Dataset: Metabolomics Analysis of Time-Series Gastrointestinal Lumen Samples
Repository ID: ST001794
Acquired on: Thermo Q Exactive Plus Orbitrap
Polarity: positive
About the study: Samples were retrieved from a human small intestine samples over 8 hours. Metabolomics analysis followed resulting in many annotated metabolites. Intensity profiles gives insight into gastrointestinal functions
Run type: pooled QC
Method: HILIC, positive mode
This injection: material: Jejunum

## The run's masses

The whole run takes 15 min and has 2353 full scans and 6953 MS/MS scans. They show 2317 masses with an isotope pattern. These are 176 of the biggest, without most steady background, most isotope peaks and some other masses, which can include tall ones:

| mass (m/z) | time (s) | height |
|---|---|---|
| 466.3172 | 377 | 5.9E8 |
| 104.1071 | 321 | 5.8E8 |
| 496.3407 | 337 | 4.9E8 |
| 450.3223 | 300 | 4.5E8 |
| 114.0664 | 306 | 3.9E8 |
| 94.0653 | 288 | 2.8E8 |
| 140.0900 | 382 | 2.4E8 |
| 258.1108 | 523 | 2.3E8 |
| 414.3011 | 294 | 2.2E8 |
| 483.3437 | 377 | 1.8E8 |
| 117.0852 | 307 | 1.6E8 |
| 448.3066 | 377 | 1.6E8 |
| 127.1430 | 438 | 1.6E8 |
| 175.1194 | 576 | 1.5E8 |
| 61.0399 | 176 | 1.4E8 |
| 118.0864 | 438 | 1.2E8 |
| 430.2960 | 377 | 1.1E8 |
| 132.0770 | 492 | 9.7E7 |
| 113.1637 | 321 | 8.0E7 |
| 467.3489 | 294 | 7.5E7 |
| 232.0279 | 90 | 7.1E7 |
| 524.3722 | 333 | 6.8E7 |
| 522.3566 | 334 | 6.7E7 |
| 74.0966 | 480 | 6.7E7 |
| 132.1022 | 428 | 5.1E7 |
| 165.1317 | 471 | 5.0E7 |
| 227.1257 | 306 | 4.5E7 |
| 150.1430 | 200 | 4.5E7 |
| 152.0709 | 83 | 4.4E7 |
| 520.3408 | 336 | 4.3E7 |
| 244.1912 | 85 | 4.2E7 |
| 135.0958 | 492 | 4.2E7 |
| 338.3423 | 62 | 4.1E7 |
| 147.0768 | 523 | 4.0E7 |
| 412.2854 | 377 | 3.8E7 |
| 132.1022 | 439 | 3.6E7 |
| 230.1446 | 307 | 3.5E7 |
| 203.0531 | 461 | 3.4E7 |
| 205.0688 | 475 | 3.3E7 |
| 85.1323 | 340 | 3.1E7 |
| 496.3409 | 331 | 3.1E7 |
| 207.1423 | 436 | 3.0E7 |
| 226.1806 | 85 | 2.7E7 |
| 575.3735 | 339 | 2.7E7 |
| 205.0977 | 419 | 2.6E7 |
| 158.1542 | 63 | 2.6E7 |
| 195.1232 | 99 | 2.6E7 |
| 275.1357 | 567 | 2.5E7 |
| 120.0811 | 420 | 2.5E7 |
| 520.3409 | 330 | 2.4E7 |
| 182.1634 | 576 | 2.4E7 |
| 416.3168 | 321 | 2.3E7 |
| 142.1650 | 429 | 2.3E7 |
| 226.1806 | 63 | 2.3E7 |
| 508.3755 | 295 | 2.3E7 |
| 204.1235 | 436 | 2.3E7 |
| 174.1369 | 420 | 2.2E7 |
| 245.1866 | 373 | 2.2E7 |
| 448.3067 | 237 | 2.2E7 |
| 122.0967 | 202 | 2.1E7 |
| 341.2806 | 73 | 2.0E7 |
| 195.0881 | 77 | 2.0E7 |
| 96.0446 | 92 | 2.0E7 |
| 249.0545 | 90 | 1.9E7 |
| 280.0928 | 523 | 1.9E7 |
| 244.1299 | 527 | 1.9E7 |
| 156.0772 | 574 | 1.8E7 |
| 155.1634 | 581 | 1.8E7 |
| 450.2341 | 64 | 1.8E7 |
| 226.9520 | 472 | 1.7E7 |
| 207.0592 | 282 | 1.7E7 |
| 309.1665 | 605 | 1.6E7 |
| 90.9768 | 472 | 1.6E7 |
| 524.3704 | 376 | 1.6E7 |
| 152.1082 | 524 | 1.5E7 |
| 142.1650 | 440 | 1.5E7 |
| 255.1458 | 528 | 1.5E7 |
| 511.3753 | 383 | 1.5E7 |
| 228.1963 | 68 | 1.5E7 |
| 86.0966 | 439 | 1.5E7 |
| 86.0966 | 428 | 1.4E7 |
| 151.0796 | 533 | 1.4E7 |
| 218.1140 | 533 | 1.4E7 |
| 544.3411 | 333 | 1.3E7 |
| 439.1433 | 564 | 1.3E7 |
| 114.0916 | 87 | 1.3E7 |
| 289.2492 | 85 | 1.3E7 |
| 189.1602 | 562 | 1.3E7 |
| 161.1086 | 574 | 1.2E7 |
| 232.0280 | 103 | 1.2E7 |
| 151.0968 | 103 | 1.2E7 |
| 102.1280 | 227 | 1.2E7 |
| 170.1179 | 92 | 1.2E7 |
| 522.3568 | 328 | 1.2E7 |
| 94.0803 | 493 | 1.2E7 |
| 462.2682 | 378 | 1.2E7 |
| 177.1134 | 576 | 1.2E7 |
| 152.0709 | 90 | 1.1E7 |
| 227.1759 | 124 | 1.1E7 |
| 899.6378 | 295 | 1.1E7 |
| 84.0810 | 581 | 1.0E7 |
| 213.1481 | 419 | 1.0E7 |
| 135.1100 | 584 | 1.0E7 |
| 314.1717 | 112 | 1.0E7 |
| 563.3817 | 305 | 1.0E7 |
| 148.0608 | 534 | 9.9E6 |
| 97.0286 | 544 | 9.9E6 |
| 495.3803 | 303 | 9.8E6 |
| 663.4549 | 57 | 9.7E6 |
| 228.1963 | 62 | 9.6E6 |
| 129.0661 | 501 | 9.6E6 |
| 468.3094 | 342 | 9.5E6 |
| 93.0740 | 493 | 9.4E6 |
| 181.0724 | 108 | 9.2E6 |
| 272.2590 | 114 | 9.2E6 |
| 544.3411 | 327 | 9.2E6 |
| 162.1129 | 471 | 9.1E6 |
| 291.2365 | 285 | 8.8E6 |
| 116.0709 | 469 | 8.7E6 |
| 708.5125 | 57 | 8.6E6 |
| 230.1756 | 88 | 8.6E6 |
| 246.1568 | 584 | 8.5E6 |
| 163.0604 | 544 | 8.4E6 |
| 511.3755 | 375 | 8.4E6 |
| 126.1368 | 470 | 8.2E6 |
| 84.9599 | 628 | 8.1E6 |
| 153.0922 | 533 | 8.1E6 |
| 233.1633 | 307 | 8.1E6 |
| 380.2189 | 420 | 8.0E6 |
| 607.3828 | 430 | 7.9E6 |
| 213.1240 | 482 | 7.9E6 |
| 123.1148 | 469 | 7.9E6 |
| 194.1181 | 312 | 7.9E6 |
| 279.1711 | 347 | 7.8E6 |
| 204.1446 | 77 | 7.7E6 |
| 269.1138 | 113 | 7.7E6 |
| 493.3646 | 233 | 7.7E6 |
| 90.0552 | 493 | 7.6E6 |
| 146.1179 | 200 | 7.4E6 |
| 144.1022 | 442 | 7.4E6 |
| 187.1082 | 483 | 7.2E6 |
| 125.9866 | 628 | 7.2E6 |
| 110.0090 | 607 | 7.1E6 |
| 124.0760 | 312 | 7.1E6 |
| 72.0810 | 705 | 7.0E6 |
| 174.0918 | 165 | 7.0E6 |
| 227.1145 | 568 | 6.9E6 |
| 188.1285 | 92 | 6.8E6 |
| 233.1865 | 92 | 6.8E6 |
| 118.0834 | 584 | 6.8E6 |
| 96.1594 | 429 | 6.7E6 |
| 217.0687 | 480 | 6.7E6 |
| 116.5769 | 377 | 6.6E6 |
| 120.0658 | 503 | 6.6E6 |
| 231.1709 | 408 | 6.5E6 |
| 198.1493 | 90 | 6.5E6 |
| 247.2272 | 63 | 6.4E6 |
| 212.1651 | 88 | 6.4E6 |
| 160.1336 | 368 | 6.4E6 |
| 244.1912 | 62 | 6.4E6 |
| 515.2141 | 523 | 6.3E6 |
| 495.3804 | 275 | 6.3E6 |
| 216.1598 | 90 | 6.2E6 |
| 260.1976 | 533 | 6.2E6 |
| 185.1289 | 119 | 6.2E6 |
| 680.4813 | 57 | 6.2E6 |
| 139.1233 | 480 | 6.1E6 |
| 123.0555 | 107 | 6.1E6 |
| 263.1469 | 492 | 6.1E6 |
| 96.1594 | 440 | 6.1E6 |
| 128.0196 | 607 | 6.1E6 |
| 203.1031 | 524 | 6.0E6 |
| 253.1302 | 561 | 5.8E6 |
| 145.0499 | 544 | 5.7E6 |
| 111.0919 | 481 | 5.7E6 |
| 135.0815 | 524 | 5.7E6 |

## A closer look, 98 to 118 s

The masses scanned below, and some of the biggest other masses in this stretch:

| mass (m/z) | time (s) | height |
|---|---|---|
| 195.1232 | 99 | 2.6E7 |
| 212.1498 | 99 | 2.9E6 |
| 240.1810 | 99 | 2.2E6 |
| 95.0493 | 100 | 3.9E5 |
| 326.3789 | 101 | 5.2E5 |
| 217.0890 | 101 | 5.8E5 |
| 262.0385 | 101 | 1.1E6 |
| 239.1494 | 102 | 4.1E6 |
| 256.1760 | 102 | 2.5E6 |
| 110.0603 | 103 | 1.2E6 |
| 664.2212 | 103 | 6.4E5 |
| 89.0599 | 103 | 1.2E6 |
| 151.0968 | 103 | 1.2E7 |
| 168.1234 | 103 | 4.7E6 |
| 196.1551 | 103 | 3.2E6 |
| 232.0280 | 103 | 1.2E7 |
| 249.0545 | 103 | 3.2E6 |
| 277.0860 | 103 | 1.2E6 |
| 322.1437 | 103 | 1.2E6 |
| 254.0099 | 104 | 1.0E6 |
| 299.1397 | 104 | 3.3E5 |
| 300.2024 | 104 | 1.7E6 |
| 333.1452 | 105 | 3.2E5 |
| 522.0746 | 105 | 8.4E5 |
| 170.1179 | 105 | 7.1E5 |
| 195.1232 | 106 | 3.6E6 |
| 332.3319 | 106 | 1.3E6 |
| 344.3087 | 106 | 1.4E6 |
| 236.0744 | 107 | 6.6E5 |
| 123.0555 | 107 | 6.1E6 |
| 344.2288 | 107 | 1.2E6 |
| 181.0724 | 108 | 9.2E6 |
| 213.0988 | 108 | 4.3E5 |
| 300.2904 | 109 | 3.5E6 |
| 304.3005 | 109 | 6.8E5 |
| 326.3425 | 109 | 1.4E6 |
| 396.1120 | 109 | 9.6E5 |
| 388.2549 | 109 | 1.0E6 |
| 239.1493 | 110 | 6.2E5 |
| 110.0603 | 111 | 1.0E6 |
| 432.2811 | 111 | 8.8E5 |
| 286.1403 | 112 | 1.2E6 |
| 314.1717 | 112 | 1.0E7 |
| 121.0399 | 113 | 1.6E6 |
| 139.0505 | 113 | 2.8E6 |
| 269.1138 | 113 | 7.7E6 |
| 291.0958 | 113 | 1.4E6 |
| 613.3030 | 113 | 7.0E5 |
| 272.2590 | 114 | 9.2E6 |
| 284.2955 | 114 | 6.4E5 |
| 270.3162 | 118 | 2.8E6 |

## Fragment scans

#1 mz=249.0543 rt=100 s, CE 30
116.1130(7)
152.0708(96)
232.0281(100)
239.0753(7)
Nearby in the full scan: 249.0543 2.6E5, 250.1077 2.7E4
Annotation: Tentatively Paracetamol sulfate, CC(=O)Nc1ccc(OS(=O)(=O)O)cc1 or a related isomer (C8H9NO5S, [M+NH4]+). Confidence 0.52.
Assigned peaks:
- 232.0281 C8H10NO5S+ (NH3 lost)
- 152.0708 C8H10NO2+ (H3NO3S lost)
Chance of each structure for C8H9NO5S [M+NH4]+:
- Paracetamol sulfate, CC(=O)Nc1ccc(OS(=O)(=O)O)cc1: 0.48
- not listed: 0.52

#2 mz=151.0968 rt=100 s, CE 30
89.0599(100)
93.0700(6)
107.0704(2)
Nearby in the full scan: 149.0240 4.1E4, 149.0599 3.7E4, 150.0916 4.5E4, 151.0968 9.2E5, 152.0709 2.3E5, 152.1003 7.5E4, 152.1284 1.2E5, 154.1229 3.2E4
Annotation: Likely Triethylene glycol, OCCOCCOCCO (C6H14O4, [M+H]+). Confidence 0.81.
Assigned peaks:
- 89.0599 C4H9O2+ (C2H6O2 lost)
Chance of each structure for C6H14O4 [M+H]+:
- Triethylene glycol, OCCOCCOCCO: 0.81
- not listed: 0.19

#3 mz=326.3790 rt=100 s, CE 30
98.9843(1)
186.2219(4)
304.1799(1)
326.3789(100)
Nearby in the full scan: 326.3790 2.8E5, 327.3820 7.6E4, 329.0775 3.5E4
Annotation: Didecyl-dimethylammonium, CCCCCCCCCC[N+](C)(C)CCCCCCCCCC or a close isomer (C22H48N, [M]+). Confidence 0.90. Likely class: Organonitrogen compounds.
Assigned peaks:
- 326.3789 C22H48N+ precursor
- 186.2219 C12H28N+ (C10H20 lost)

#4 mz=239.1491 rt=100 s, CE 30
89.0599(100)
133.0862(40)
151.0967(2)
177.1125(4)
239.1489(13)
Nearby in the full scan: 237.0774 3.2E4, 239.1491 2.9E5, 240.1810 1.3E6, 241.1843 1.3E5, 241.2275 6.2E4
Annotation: Likely pentaethylene glycol, OCCOCCOCCOCCOCCO (C10H22O6, [M+H]+). Confidence 0.90. Likely class: Organooxygen compounds.
Assigned peaks:
- 239.1489 C10H23O6+ precursor
- 133.0862 C6H13O3+ (C4H10O3 lost)
- 89.0599 C4H9O2+ (C6H14O4 lost)
Chance of each structure for C10H22O6 [M+H]+:
- pentaethylene glycol, OCCOCCOCCOCCOCCO: 0.90
- not listed: 0.10

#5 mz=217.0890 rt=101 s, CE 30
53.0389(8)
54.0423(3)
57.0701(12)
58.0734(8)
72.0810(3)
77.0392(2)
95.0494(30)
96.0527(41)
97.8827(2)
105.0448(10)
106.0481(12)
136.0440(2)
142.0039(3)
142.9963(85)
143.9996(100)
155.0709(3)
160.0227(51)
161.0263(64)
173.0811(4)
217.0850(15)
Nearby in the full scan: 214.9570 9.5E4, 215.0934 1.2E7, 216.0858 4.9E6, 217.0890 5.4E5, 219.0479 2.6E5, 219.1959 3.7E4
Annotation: Reads as magnesium adduct ion (MgC4H16N3O4Na+). Confidence 0.55.

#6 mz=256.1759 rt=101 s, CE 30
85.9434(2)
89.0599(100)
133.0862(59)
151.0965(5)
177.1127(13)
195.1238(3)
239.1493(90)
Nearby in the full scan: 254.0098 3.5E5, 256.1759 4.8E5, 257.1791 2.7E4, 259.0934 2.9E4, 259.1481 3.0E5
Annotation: Appears at about the same time as scan 4, and the two masses fit one molecule, C10H22O6, as [M+H]+ there and [M+NH4]+ here. pentaethylene glycol, OCCOCCOCCOCCOCCO; C10H22O6, [M+NH4]+. No standard was run. Confidence 0.91.
Assigned peaks:
- 239.1493 C10H23O6+ (NH3 lost)
- 177.1127 C8H17O4+
- 151.0965 C6H15O4+ (C4H11NO2 lost)
- 133.0862 C6H13O3+
- 89.0599 C4H9O2+
Chance of each structure for C10H22O6 [M+NH4]+:
- pentaethylene glycol, OCCOCCOCCOCCOCCO: 0.91
- not listed: 0.09

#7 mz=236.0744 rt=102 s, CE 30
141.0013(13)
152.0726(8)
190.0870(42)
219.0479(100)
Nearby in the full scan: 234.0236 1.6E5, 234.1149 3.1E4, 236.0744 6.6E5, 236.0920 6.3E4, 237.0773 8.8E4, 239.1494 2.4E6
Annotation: Ion formula probably C12H14NO2S+. Confidence 0.88.
Assigned peaks:
- 219.0479 C12H11O2S+ (NH3 lost)
- 190.0870 C11H12NO2+ (CH2S lost)
- 141.0013 C6H5O2S+ (C6H9N lost)

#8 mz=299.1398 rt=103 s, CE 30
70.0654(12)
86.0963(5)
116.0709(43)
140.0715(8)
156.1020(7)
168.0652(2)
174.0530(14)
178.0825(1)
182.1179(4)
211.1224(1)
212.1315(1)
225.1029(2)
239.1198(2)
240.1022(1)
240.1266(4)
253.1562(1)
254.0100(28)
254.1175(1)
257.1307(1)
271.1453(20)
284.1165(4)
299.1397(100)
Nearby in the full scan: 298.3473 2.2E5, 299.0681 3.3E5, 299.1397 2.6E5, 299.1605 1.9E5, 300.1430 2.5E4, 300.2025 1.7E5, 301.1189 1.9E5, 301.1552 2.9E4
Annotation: Ion formula probably C17H19N2O3+. Confidence 0.60. The spectrum may be mixed.
Assigned peaks:
- 299.1397 C17H19N2O3+ precursor
- 271.1453 C16H19N2O2+ (CO lost)
- 225.1029 C14H13N2O+ (C3H6O2 lost)
- 168.0652 C8H10NO3+ (C9H9N lost)
- 156.1020 C8H14NO2+ (C9H5NO lost)
- 140.0715 C7H10NO2+ (C10H9NO lost)
- 116.0709 C5H10NO2+ (C12H9NO lost)
- 86.0963 C5H12N+
- 70.0654 C4H8N+

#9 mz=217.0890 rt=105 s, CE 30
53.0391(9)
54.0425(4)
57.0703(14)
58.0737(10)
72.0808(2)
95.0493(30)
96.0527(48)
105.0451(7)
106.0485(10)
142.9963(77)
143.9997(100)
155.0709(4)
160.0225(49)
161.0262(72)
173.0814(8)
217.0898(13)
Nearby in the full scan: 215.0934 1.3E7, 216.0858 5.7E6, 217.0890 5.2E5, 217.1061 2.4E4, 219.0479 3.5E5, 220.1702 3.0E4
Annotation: Reads as magnesium adduct ion (MgC4H16N3O4Na+). Confidence 0.55.

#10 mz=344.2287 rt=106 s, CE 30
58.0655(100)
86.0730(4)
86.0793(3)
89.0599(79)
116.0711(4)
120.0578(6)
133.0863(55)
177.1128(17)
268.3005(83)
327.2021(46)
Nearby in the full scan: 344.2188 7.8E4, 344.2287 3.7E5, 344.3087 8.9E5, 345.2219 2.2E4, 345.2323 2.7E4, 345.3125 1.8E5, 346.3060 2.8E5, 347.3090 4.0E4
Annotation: Composition C14H34NO8+; not identified further. Confidence 0.95.
Assigned peaks:
- 327.2021 C14H31O8+ (NH3 lost)
- 177.1128 C8H17O4+
- 133.0863 C6H13O3+
- 89.0599 C4H9O2+

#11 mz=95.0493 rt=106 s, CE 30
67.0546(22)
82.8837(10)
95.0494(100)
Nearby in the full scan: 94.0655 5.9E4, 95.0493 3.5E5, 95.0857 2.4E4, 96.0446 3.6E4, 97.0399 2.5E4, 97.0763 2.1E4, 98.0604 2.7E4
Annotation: Composition C6H7O+; not identified further. This scan alone may not settle the call. Confidence 0.95.
Assigned peaks:
- 95.0494 C6H7O+ precursor
- 67.0546 C5H7+ (CO lost)

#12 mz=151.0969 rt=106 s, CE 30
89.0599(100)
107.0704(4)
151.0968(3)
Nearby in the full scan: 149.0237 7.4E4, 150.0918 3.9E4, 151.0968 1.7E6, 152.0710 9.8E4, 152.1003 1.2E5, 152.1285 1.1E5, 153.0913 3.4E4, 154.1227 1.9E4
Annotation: Likely Triethylene glycol, OCCOCCOCCO (C6H14O4, [M+H]+). Confidence 0.81.
Assigned peaks:
- 151.0968 C6H15O4+ precursor
- 89.0599 C4H9O2+ (C2H6O2 lost)
Chance of each structure for C6H14O4 [M+H]+:
- Triethylene glycol, OCCOCCOCCO: 0.81
- not listed: 0.19

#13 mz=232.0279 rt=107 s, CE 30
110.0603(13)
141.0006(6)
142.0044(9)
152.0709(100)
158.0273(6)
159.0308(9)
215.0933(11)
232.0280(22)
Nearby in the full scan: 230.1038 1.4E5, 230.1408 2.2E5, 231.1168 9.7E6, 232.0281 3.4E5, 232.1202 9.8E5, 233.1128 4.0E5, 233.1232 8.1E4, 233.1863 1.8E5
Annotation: Appears at about the same time as scan 1, and the two masses fit one molecule, C8H9NO5S, as [M+NH4]+ there and [M+H]+ here. Likely Paracetamol sulfate, CC(=O)Nc1ccc(OS(=O)(=O)O)cc1 (C8H9NO5S, [M+H]+). Confidence 0.86. Likely class: Organic sulfuric acids and derivatives. The spectrum may be mixed.
Assigned peaks:
- 232.0280 C8H10NO5S+ precursor
- 158.0273 C6H8NO2S+ (C2H2O3 lost)
- 152.0709 C8H10NO2+ (SO3 lost)
- 141.0006 C6H5O2S+ (C2H5NO3 lost)
- 110.0603 C6H8NO+ (C2H2O4S lost)
Chance of each structure for C8H9NO5S [M+H]+:
- Paracetamol sulfate, CC(=O)Nc1ccc(OS(=O)(=O)O)cc1: 0.86
- not listed: 0.14

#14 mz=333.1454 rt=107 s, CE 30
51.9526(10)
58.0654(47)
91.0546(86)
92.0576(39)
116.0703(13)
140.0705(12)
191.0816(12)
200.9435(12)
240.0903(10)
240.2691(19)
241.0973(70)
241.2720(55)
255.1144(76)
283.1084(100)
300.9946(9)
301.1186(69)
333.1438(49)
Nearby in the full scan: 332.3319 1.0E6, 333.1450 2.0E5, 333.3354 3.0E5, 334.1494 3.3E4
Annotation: Ion formula probably C17H21N2O5+. This scan alone may not settle the call. Confidence 0.69. The spectrum may be mixed.
Assigned peaks:
- 333.1438 C17H21N2O5+ precursor
- 301.1186 C16H17N2O4+ (CH4O lost)
- 283.1084 C16H15N2O3+
- 255.1144 C15H15N2O2+ (C2H6O3 lost)
- 241.0973 C14H13N2O2+ (C3H8O3 lost)
- 191.0816 C10H11N2O2+ (C7H10O3 lost)
- 140.0705 C7H10NO2+ (C10H11NO3 lost)
- 116.0703 C5H10NO2+
- 91.0546 C7H7+
- 58.0654 C3H8N+

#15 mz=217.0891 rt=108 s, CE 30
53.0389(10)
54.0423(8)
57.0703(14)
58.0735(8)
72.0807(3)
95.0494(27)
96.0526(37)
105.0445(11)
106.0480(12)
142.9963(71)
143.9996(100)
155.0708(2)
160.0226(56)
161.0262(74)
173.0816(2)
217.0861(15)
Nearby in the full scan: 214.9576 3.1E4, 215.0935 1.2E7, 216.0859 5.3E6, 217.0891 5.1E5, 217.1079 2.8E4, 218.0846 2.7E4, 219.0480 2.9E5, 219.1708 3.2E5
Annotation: Reads as magnesium adduct ion (MgC4H16N3O4Na+). Confidence 0.55.

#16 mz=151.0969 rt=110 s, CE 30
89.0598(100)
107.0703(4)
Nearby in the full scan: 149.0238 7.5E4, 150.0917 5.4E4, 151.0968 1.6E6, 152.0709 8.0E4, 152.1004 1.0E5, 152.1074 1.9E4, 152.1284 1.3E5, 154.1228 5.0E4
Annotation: Likely Triethylene glycol, OCCOCCOCCO (C6H14O4, [M+H]+). Confidence 0.81.
Assigned peaks:
- 107.0703 C4H11O3+ (C2H4O lost)
- 89.0598 C4H9O2+ (C2H6O2 lost)
Chance of each structure for C6H14O4 [M+H]+:
- Triethylene glycol, OCCOCCOCCO: 0.81
- not listed: 0.19

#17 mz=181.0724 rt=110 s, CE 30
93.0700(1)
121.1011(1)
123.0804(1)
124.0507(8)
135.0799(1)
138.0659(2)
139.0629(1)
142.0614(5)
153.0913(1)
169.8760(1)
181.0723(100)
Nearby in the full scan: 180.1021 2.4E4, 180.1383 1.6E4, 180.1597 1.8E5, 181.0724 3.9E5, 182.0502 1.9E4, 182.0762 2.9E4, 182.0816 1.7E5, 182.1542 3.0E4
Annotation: Likely Theophylline, Cn1c(=O)c2[nH]cnc2n(C)c1=O (C7H8N4O2, [M+H]+). Confidence 0.71.
Assigned peaks:
- 181.0723 C7H9N4O2+ precursor
- 142.0614 C5H8N3O2+ (C2HN lost)
- 138.0659 C6H8N3O+ (HNCO lost)
- 124.0507 C5H6N3O+ (C2H3NO lost)
- 123.0804 C6H9N3+•
Chance of each structure for C7H8N4O2 [M+H]+:
- Theophylline, Cn1c(=O)c2[nH]cnc2n(C)c1=O: 0.71
- Paraxanthine, Cn1c(O)nc2ncn(C)c2c1=O: 0.09
- 1,9-dimethyl-3H-purine-2,6-dione, Cn1c(=O)[nH]c2c(ncn2C)c1=O: 0.04
- not listed: 0.16

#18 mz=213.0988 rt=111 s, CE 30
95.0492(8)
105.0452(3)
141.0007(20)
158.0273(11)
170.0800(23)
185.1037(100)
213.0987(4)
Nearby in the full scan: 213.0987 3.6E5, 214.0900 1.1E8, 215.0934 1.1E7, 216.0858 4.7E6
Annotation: Neutral losses: CO to 185.1037. By mass alone: 95.0492 C6H7O+. No confident formula. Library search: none.

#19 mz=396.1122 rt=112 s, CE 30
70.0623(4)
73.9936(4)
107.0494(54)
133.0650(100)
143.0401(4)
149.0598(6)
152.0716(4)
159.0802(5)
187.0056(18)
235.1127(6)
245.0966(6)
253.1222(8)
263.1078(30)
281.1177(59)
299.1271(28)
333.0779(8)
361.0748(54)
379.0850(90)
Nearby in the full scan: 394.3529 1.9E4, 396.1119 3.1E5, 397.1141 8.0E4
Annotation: Tentatively Enterolactone 3''-sulfate, O=C1OCC(Cc2cccc(OS(=O)(=O)O)c2)C1Cc1cccc(O)c1 or a related isomer (C18H18O7S, [M+NH4]+). Confidence 0.53. Likely class: Furanoid lignans.
Assigned peaks:
- 379.0850 C18H19O7S+ (NH3 lost)
- 361.0748 C18H17O6S+ (H2O + NH3 lost)
- 253.1222 C17H17O2+ (CH5NO5S lost)
- 235.1127 C17H15O+
- 187.0056 C7H7O4S+
- 159.0802 C11H11O+
- 152.0716 C8H10NO2+
- 149.0598 C9H9O2+
- 133.0650 C9H9O+
- 107.0494 C7H7O+

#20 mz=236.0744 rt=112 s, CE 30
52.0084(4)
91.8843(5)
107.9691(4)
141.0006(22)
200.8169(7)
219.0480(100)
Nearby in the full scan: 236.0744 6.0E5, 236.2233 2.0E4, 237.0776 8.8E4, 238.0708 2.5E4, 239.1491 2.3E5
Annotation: Ion formula probably C12H14NO2S+. Confidence 0.78.
Assigned peaks:
- 219.0480 C12H11O2S+ (NH3 lost)
- 141.0006 C6H5O2S+ (C6H9N lost)

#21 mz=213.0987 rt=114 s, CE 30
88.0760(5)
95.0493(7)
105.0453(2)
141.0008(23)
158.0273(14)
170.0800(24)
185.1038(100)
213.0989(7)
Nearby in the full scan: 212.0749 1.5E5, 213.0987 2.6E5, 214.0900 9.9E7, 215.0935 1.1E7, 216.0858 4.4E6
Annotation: Neutral losses: CO to 185.1038. By mass alone: 95.0493 C6H7O+, 88.0760 C4H10NO+. No confident formula. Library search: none.

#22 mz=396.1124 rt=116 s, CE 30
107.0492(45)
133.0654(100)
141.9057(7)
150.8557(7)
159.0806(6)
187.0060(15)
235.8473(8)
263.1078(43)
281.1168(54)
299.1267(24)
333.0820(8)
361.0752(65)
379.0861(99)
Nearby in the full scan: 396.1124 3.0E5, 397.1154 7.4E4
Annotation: Tentatively Enterolactone 3''-sulfate, O=C1OCC(Cc2cccc(OS(=O)(=O)O)c2)C1Cc1cccc(O)c1 or a related isomer (C18H18O7S, [M+NH4]+). Confidence 0.53.
Assigned peaks:
- 379.0861 C18H19O7S+ (NH3 lost)
- 361.0752 C18H17O6S+ (H2O + NH3 lost)
- 187.0060 C7H7O4S+
- 159.0806 C11H11O+
- 133.0654 C9H9O+
- 107.0492 C7H7O+

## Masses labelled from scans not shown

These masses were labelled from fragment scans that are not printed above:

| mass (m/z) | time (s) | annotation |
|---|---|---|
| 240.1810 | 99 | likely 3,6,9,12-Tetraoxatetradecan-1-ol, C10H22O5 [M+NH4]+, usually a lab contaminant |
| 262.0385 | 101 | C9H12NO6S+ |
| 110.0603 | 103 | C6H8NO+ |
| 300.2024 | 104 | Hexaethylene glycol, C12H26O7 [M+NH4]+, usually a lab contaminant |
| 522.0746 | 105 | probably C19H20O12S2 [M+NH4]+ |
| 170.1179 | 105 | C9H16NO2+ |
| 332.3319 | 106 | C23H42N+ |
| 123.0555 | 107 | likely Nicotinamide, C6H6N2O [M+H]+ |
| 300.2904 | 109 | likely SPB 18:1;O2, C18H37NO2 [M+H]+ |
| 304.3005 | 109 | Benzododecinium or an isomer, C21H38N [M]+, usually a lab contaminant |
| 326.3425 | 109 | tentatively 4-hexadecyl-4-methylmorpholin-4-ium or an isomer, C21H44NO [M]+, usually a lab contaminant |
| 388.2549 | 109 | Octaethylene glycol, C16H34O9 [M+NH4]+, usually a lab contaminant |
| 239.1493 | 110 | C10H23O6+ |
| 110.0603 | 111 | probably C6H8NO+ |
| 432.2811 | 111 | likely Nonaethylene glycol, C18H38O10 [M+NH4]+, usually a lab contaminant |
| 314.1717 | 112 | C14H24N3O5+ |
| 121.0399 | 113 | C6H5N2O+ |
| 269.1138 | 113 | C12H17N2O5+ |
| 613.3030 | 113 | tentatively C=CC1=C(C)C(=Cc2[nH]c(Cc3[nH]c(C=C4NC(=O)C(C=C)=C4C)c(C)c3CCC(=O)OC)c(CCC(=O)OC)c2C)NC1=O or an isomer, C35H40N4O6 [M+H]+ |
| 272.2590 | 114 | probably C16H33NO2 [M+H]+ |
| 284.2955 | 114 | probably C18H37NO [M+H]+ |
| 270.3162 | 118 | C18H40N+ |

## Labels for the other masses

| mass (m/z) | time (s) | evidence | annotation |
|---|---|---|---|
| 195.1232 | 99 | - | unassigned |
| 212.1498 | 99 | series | likely an ethoxylated polymer, one of a series with steps of C2H4O |
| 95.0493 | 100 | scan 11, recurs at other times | probably C6H7O+ (perhaps background, or a peak's tail) |
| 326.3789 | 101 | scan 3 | Didecyl-dimethylammonium or an isomer, C22H48N [M]+, usually a lab contaminant |
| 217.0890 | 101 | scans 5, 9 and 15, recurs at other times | probably a magnesium adduct ion (perhaps background, or a peak's tail) |
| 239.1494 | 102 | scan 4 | likely pentaethylene glycol, C10H22O6 [M+H]+, usually a lab contaminant |
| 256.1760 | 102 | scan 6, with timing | probably [M+NH4]+ of the molecule that gives 239.1494 (likely pentaethylene glycol), usually a lab contaminant |
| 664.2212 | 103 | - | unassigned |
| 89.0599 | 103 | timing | probably an in-source fragment of the molecule that gives 151.0968 (likely Triethylene glycol), usually a lab contaminant |
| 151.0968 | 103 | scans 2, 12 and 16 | likely Triethylene glycol, C6H14O4 [M+H]+, usually a lab contaminant |
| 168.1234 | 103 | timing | probably [M+NH4]+ of the molecule that gives 151.0968 (likely Triethylene glycol), usually a lab contaminant |
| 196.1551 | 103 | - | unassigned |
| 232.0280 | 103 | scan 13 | likely Paracetamol sulfate, C8H9NO5S [M+H]+ (the spectrum may be mixed) |
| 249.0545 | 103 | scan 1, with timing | probably [M+NH4]+ of the molecule that gives 232.0280 (likely Paracetamol sulfate) |
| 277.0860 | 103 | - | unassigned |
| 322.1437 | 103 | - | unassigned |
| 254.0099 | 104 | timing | probably [M+Na]+ of the molecule that gives 232.0280 (likely Paracetamol sulfate) |
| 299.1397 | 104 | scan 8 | tentatively C17H19N2O3+ (the spectrum may be mixed) |
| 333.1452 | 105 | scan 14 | tentatively C17H21N2O5+ (the spectrum may be mixed) |
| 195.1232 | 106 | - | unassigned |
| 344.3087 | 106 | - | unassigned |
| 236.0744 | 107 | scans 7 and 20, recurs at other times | tentatively C12H14NO2S+ (perhaps background, or a peak's tail) |
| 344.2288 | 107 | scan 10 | C14H34NO8+, in a PEG-type series, so probably a contaminant |
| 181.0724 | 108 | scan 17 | likely Theophylline, C7H8N4O2 [M+H]+ |
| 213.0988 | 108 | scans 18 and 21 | unassigned |
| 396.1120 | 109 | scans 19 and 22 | tentatively Enterolactone 3''-sulfate or an isomer, C18H18O7S [M+NH4]+ |
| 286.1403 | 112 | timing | probably [M+NH4]+ of the molecule that gives 269.1138 (C12H16N2O5) |
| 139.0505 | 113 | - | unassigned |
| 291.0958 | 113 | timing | probably [M+Na]+ of the molecule that gives 269.1138 (C12H16N2O5) |

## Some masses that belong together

- At 102 s, 2 masses probably come from one molecule, likely pentaethylene glycol (C10H22O6), usually a lab contaminant: 239.1494 [M+H]+ and 256.1760 [M+NH4]+.
- At 103 s, 3 masses probably come from one molecule, likely Triethylene glycol (C6H14O4), usually a lab contaminant: 151.0968 [M+H]+, 168.1234 [M+NH4]+ and 89.0599 fragment.
- At 103 s, 3 masses probably come from one molecule, likely Paracetamol sulfate (C8H9NO5S): 232.0280 [M+H]+, 254.0099 [M+Na]+ and 249.0545 [M+NH4]+.
- At 113 s, 3 masses probably come from one molecule, C12H16N2O5: 269.1138 [M+H]+, 291.0958 [M+Na]+ and 286.1403 [M+NH4]+.